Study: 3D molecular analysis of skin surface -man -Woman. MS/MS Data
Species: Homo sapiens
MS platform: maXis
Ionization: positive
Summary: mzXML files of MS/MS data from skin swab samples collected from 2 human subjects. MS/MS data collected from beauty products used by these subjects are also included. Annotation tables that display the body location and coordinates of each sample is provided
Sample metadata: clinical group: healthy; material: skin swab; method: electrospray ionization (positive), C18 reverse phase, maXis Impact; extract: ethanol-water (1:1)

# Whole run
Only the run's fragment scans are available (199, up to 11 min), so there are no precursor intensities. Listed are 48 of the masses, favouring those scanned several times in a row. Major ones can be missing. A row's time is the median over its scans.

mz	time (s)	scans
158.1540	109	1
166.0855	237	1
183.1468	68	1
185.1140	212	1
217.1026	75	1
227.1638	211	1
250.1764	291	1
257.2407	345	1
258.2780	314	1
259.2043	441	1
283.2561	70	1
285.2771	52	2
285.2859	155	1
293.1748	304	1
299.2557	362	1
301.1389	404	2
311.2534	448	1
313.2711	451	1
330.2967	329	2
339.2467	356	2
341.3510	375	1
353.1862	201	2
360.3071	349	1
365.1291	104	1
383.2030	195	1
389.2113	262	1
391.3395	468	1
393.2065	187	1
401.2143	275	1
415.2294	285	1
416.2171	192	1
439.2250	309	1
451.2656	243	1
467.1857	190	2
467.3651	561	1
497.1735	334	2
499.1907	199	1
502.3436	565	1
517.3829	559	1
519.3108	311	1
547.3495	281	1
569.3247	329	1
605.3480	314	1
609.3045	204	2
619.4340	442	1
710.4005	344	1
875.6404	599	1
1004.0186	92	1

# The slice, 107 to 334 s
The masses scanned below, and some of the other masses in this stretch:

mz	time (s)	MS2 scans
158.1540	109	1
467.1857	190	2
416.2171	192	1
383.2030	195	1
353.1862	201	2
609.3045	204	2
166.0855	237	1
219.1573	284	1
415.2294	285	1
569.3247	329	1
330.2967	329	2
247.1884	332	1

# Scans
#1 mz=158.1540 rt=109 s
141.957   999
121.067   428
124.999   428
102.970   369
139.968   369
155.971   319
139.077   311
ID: Best ion formula, uncertain: C9H20NO+. Much of the strong signal is not assigned to this ion.

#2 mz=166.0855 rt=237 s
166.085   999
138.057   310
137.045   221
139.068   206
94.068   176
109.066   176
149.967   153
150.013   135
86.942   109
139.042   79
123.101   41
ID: Best ion formula, uncertain: C9H12NO2+.

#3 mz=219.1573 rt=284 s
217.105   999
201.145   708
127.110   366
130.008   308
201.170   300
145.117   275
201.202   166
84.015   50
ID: Best ion formula, uncertain: C11H23O4+. Much of the strong signal is not assigned to this ion.

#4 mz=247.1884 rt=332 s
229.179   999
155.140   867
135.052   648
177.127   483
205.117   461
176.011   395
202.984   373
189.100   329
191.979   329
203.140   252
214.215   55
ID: A weak lead: MG 10:0, C13H26O4, [M+H]+. Much of the strong signal is not assigned to this ion.

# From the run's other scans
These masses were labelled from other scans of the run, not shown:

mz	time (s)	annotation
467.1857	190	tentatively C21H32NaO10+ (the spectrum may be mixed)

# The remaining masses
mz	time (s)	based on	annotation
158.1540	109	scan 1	tentatively C9H20NO+ (the spectrum may be mixed)
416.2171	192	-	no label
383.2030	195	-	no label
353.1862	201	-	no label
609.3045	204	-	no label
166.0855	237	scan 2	tentatively C9H12NO2+
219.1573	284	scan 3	tentatively C11H23O4+ (the spectrum may be mixed)
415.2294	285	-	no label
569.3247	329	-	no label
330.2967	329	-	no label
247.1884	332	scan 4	tentatively MG 10:0, C13H26O4 [M+H]+ (the spectrum may be mixed)